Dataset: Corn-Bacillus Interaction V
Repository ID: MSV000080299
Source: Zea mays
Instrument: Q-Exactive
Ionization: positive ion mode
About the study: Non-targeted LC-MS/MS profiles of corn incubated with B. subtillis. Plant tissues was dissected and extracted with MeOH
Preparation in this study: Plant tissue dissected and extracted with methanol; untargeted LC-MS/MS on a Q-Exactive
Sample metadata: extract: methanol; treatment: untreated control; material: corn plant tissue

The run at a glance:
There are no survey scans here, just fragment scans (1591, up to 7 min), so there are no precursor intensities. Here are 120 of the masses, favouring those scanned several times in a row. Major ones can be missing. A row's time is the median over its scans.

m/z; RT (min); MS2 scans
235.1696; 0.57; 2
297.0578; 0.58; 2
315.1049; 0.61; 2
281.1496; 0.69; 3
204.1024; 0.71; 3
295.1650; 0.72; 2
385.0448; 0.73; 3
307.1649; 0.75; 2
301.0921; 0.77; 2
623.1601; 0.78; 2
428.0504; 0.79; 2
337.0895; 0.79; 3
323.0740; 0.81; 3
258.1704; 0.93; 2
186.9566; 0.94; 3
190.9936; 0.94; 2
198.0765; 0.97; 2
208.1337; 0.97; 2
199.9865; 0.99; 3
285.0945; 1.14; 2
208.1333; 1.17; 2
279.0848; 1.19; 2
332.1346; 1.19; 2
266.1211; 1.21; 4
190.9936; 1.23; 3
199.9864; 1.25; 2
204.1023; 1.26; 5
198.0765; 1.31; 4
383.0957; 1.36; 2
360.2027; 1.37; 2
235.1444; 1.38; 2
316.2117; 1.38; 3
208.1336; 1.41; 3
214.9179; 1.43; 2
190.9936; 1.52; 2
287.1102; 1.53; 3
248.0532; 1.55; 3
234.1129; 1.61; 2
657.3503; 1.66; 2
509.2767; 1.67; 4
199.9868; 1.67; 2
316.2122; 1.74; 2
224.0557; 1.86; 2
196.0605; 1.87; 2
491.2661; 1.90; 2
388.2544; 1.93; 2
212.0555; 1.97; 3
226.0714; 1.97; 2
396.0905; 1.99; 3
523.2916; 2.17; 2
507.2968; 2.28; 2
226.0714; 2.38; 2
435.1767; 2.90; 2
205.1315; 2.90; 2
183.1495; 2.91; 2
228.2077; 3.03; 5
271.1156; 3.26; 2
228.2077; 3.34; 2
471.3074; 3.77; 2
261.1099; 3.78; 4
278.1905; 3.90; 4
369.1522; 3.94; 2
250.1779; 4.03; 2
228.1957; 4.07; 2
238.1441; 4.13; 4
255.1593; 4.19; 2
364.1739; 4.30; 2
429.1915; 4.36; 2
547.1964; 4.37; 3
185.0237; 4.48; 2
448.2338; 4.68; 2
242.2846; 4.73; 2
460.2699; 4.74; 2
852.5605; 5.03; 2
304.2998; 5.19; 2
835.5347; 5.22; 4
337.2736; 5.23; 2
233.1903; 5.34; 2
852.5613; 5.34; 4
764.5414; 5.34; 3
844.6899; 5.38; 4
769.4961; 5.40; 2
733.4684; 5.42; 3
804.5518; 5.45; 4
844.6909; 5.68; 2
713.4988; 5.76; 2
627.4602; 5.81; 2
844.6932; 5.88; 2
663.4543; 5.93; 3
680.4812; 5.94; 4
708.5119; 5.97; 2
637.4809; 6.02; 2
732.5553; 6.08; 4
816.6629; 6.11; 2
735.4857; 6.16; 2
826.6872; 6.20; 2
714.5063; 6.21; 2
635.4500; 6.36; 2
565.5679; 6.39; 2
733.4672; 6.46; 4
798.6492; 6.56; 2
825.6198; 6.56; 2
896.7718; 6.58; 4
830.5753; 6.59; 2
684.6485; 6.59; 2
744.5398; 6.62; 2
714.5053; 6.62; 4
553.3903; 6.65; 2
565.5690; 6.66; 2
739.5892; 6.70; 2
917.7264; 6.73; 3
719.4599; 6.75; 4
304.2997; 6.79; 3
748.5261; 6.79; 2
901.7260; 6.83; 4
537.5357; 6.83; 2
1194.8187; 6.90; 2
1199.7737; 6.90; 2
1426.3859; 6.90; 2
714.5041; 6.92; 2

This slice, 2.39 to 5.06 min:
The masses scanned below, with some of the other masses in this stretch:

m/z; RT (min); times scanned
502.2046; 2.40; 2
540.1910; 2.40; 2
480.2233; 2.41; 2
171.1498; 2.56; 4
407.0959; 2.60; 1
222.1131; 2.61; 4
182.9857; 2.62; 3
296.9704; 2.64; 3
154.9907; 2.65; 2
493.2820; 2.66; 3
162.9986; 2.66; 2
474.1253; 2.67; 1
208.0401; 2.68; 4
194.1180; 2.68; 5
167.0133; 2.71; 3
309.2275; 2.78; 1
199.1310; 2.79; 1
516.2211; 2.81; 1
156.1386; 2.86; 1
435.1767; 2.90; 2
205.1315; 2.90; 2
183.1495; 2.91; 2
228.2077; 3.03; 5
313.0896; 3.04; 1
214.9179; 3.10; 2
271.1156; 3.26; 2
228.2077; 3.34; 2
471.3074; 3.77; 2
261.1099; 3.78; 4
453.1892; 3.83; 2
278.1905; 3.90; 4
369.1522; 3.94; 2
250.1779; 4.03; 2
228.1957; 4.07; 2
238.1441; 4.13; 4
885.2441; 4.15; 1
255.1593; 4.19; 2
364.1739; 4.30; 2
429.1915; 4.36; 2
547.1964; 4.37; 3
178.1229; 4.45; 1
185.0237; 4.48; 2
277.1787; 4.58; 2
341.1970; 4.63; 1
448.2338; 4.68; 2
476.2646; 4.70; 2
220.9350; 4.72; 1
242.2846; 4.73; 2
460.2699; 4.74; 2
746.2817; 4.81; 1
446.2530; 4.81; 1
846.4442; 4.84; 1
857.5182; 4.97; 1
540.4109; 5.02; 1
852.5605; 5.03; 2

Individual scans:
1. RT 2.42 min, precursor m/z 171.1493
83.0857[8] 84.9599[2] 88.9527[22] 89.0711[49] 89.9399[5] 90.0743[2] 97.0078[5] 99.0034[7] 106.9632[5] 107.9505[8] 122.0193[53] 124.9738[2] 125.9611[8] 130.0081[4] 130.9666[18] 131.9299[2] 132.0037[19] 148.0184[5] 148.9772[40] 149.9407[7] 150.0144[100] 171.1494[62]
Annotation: Best ion formula, uncertain: C9H19N2O+. Another ion of the same compound would help confirm this. Much of the strong signal is not assigned to this ion.

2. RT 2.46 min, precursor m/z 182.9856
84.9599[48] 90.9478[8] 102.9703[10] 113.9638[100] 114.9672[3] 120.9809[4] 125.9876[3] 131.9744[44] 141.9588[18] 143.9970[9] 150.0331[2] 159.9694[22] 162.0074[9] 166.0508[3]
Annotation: Likely inorganic or metal-containing ion.

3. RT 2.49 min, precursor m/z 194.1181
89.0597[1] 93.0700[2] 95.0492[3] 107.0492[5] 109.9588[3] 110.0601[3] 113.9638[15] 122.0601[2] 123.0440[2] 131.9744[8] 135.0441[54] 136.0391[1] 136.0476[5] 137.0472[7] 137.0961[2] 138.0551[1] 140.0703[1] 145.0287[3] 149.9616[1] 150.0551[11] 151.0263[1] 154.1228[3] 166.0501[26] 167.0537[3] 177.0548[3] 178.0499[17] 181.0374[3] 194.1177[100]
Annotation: Likely formula C11H15NO2 ([M+H]+, ion C11H16NO2+).

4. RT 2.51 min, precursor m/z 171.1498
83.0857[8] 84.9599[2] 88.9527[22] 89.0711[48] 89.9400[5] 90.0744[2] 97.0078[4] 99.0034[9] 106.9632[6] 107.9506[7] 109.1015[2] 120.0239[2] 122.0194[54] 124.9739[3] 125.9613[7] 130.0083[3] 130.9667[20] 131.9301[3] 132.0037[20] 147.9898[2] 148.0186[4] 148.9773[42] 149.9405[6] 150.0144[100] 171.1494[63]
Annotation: Best ion formula, uncertain: C9H19N2O+. The call may need more than this one scan. Much of the strong signal is not assigned to this ion.

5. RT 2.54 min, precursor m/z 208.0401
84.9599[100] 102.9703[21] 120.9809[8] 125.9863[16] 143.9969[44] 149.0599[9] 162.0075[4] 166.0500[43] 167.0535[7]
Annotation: Likely calcium adduct ion: CaC7H10N3O2+.

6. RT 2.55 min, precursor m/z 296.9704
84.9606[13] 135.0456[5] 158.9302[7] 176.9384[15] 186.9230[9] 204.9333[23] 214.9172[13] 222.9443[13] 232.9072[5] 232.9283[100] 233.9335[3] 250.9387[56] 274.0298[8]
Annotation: Likely inorganic or metal-containing ion.

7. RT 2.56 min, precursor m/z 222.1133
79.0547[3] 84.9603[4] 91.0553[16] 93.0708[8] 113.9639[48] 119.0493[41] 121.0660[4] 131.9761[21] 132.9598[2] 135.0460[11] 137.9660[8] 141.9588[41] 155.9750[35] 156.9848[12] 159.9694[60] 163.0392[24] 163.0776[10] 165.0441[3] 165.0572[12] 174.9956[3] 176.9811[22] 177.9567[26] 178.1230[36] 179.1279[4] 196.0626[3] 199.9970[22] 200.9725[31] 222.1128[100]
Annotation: Ion formula C12H16NO3+; adduct and structure open. A better scan would help confirm this. Much of the strong signal is not assigned to this ion.

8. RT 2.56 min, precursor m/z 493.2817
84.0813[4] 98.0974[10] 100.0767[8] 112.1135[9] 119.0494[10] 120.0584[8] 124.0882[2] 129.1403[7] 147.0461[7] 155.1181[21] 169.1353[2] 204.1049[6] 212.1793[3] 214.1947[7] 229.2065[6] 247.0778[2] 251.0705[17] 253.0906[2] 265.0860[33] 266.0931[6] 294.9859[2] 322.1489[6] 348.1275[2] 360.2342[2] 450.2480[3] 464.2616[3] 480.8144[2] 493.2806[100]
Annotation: Likely formula C28H36N4O4 ([M+H]+, ion C28H37N4O4+). A better scan would help confirm this.
Ranked candidates for C28H36N4O4 [M+H]+: O=C1C2c3cc(ccc3OC2c2ccc(O)cc2)C2CC(O)=NCCCN1CCCCNCCCN2 (0.25) | O=C1CC2NCCCNCCCCN(CCCN1)C(=O)C=Cc1ccc(O)c(c1)Oc1ccc2cc1 (0.15) | O=C1CC2NCCCCNCCCN(CCCN1)C(=O)C1c3cc2ccc3OC1c1ccc(O)cc1 (0.05) | O=C1CC2NCCCNCCCCN(CCCN1)C(=O)C1c3c(cccc32)OC1c1ccc(O)cc1 (0.03) | other (0.52)
Assigned peaks: 84.0813: C5H10N+ | 98.0974: C6H12N+ | 100.0767: C5H10NO+ | 119.0494: C8H7O+ | 155.1181: C8H15N2O+ | 251.0705: C16H11O3+ | 265.0860: C17H13O3+ | 266.0931: C15H12N3O2+ | 360.2342: C25H30NO+ | 493.2806: C28H37N4O4+ precursor

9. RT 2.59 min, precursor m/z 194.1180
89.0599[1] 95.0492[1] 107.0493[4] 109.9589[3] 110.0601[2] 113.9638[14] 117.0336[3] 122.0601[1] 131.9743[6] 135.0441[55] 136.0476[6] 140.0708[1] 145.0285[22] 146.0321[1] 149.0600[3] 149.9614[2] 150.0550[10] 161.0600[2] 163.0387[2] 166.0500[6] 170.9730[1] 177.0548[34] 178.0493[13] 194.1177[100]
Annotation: Likely formula C11H15NO2 ([M+H]+, ion C11H16NO2+).

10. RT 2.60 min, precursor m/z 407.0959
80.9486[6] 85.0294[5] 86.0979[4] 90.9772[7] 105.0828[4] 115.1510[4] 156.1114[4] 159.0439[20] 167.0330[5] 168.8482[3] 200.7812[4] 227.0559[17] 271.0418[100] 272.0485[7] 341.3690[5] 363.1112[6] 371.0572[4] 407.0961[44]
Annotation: Likely formula C17H20O10 ([M+Na]+, ion C17H20NaO10+). Likely class: Organooxygen compounds.
Assigned peaks: 85.0294: C4H5O2+ | 159.0439: C10H7O2+ | 167.0330: C8H7O4+ | 227.0559: C10H11O6+ | 271.0418: C9H12NaO8+ | 407.0961: C17H20NaO10+ precursor

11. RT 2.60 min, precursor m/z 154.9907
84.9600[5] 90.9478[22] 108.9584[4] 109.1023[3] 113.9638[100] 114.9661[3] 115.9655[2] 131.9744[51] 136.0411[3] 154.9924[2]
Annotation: Likely inorganic or metal-containing ion.

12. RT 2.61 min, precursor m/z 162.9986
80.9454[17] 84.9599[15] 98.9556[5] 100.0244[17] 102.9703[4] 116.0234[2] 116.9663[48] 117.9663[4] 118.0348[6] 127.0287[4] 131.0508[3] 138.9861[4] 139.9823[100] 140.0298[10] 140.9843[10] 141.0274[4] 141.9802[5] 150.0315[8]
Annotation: Likely inorganic or metal-containing ion.

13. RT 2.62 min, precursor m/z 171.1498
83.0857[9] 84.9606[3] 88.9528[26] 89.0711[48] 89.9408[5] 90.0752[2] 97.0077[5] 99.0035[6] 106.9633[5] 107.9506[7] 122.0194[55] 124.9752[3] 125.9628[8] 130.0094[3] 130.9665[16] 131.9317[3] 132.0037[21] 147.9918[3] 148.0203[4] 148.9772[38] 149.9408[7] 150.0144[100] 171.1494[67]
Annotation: Best ion formula, uncertain: C9H19N2O+. The call may need more than this one scan. Much of the strong signal is not assigned to this ion.

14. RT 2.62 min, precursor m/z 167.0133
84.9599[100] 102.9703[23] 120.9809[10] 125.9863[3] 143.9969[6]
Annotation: Likely inorganic or metal-containing ion.

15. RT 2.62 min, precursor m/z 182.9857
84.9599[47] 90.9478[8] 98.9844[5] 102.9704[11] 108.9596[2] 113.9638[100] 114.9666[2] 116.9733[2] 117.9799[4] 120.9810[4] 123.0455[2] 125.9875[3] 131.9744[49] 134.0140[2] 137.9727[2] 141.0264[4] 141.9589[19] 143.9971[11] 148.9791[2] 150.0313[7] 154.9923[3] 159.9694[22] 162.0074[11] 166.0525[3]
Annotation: Likely inorganic or metal-containing ion.

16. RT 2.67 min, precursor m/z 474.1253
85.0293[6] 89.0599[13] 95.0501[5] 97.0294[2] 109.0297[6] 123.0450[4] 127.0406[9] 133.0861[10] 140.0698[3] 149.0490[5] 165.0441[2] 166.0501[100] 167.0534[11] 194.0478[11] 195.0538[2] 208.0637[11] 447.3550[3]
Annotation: Best ion formula, uncertain: C19H24NO13+. Another ion of the same compound would help confirm this.
Assigned peaks: 85.0293: C4H5O2+ | 89.0599: C4H9O2+ | 95.0501: C6H7O+ | 123.0450: C7H7O2+ | 133.0861: C6H13O3+ | 166.0501: C8H8NO3+

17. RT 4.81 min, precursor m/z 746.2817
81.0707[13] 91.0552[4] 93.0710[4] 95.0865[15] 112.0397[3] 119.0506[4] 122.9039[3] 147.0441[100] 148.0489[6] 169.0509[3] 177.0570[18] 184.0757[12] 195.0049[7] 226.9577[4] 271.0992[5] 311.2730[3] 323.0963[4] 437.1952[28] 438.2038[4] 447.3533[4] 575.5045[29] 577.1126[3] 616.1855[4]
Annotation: Best ion formula, uncertain: C40H44NO13+.
Assigned peaks: 81.0707: C6H9+ | 95.0865: C7H11+ | 147.0441: C9H7O2+ | 177.0570: C13H7N+• | 184.0757: C12H10NO+ | 323.0963: C12H19O10+ | 437.1952: C26H29O6+

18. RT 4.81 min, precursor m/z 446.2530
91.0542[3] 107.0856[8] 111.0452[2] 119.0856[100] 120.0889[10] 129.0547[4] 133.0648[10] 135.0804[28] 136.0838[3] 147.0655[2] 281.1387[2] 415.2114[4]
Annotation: Likely formula C25H32O6 ([M+NH4]+, ion C25H36NO6+).
Ranked candidates for C25H32O6 [M+NH4]+: Cc1ccc(C2OC(C(O)CO)C3OC(c4ccc(C)c(C)c4)OC(C)C3O2)cc1C (0.13) | Cc1ccc(C2OC3COC(c4ccc(C(C)C)cc4)OC3C(C(O)CO)O2)cc1C (0.09) | Cc1ccc(C2OCC3OC(c4ccc(C(C)C)cc4)OC(C(O)CO)C3O2)cc1C (0.05) | other (0.73)
Assigned peaks: 107.0856: C8H11+ | 119.0856: C9H11+ | 133.0648: C9H9O+ | 135.0804: C9H11O+

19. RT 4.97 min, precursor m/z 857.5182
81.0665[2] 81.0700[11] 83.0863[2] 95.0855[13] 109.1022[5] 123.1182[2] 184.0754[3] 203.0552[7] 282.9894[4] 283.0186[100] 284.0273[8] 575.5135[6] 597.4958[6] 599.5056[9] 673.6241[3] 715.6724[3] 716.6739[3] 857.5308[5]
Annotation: [M+Na]+ of PI 34:2, C43H79O13P.
Assigned peaks: 81.0700: C6H9+ | 95.0855: C7H11+ | 109.1022: C8H13+ | 203.0552: C8H11O6+ | 283.0186: C6H13NaO9P+ | 597.4958: C34H71NaO4P+ | 599.5056: C39H67O4+

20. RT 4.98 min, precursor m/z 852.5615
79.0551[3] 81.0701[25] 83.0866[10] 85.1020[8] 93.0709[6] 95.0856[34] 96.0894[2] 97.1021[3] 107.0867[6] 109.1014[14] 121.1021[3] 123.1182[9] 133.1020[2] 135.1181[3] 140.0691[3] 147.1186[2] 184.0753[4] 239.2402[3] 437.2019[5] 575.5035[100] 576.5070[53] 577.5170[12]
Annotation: Comes out with scan 19, and together they fit one molecule, C43H79O13P, as [M+Na]+ there and [M+NH4]+ here. Lipid: PI 34:2 (C43H79O13P, [M+NH4]+).
Assigned peaks: 81.0701: C6H9+ | 85.1020: C6H13+ | 93.0709: C7H9+ | 95.0856: C7H11+ | 109.1014: C8H13+ | 575.5035: C37H67O4+ | 577.5170: C37H69O4+

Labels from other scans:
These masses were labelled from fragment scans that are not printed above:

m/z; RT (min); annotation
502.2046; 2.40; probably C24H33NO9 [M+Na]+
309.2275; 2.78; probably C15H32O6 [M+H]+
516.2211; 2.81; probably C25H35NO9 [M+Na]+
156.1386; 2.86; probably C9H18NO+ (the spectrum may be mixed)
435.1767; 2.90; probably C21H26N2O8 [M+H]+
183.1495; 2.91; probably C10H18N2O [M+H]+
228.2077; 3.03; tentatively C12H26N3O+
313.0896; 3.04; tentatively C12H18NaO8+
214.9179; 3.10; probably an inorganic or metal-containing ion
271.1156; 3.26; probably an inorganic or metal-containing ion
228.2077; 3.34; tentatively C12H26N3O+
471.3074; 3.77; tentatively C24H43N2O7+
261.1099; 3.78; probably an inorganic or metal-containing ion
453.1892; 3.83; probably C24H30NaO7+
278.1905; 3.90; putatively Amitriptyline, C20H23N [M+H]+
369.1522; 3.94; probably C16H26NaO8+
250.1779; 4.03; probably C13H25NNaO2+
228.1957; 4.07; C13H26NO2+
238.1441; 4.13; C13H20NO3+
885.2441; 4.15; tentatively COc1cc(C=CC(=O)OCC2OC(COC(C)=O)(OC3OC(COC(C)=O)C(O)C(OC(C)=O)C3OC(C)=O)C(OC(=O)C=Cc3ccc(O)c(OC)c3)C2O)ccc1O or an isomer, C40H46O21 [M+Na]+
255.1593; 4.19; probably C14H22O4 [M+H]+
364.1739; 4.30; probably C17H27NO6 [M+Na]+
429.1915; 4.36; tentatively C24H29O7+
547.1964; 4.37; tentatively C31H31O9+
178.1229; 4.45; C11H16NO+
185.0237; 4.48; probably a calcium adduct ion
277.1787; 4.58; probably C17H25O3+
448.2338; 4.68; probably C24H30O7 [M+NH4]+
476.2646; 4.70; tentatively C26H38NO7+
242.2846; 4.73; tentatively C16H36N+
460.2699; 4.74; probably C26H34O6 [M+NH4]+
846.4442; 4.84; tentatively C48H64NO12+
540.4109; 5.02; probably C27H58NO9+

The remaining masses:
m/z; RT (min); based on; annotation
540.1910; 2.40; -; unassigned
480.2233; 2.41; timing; probably [M+H]+ of the molecule that gives 502.2046 (C24H33NO9)
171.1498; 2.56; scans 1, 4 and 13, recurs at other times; tentatively C9H19N2O+ (the spectrum may be mixed) (perhaps background, or a peak's tail)
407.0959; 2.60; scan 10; probably C17H20O10 [M+Na]+
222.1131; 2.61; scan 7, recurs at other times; probably C12H16NO3+ (the spectrum may be mixed) (perhaps background, or a peak's tail)
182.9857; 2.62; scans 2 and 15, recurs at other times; probably an inorganic or metal-containing ion (perhaps background, or a peak's tail)
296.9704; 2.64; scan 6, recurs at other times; probably an inorganic or metal-containing ion (perhaps background, or a peak's tail)
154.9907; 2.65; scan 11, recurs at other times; probably an inorganic or metal-containing ion (perhaps background, or a peak's tail)
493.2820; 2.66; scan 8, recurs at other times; probably C28H36N4O4 [M+H]+ (perhaps background, or a peak's tail)
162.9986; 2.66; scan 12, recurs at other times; probably an inorganic or metal-containing ion (perhaps background, or a peak's tail)
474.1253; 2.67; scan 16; tentatively C19H24NO13+
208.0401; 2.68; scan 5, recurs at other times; probably a calcium adduct ion (perhaps background, or a peak's tail)
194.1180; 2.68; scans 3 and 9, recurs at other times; probably C11H15NO2 [M+H]+ (perhaps background, or a peak's tail)
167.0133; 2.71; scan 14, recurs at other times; probably an inorganic or metal-containing ion (perhaps background, or a peak's tail)
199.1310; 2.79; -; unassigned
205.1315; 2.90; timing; probably [M+Na]+ of the molecule that gives 183.1495 (C10H18N2O)
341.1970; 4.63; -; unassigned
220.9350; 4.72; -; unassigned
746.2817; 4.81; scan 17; tentatively C40H44NO13+
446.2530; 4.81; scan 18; probably C25H32O6 [M+NH4]+
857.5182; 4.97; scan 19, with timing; probably [M+Na]+ of the molecule that gives 852.5605 (PI 34:2)
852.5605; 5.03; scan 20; PI 34:2, C43H79O13P [M+NH4]+

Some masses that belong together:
- At 2.40 min, 2 masses probably come from one molecule, C24H33NO9: 502.2046 [M+Na]+ and 480.2233 [M+H]+.
- At 2.91 min, 2 masses probably come from one molecule, C10H18N2O: 183.1495 [M+H]+ and 205.1315 [M+Na]+.
- At 5.03 min, 2 masses probably come from one molecule, PI 34:2 (C43H79O13P): 852.5605 [M+NH4]+ and 857.5182 [M+Na]+.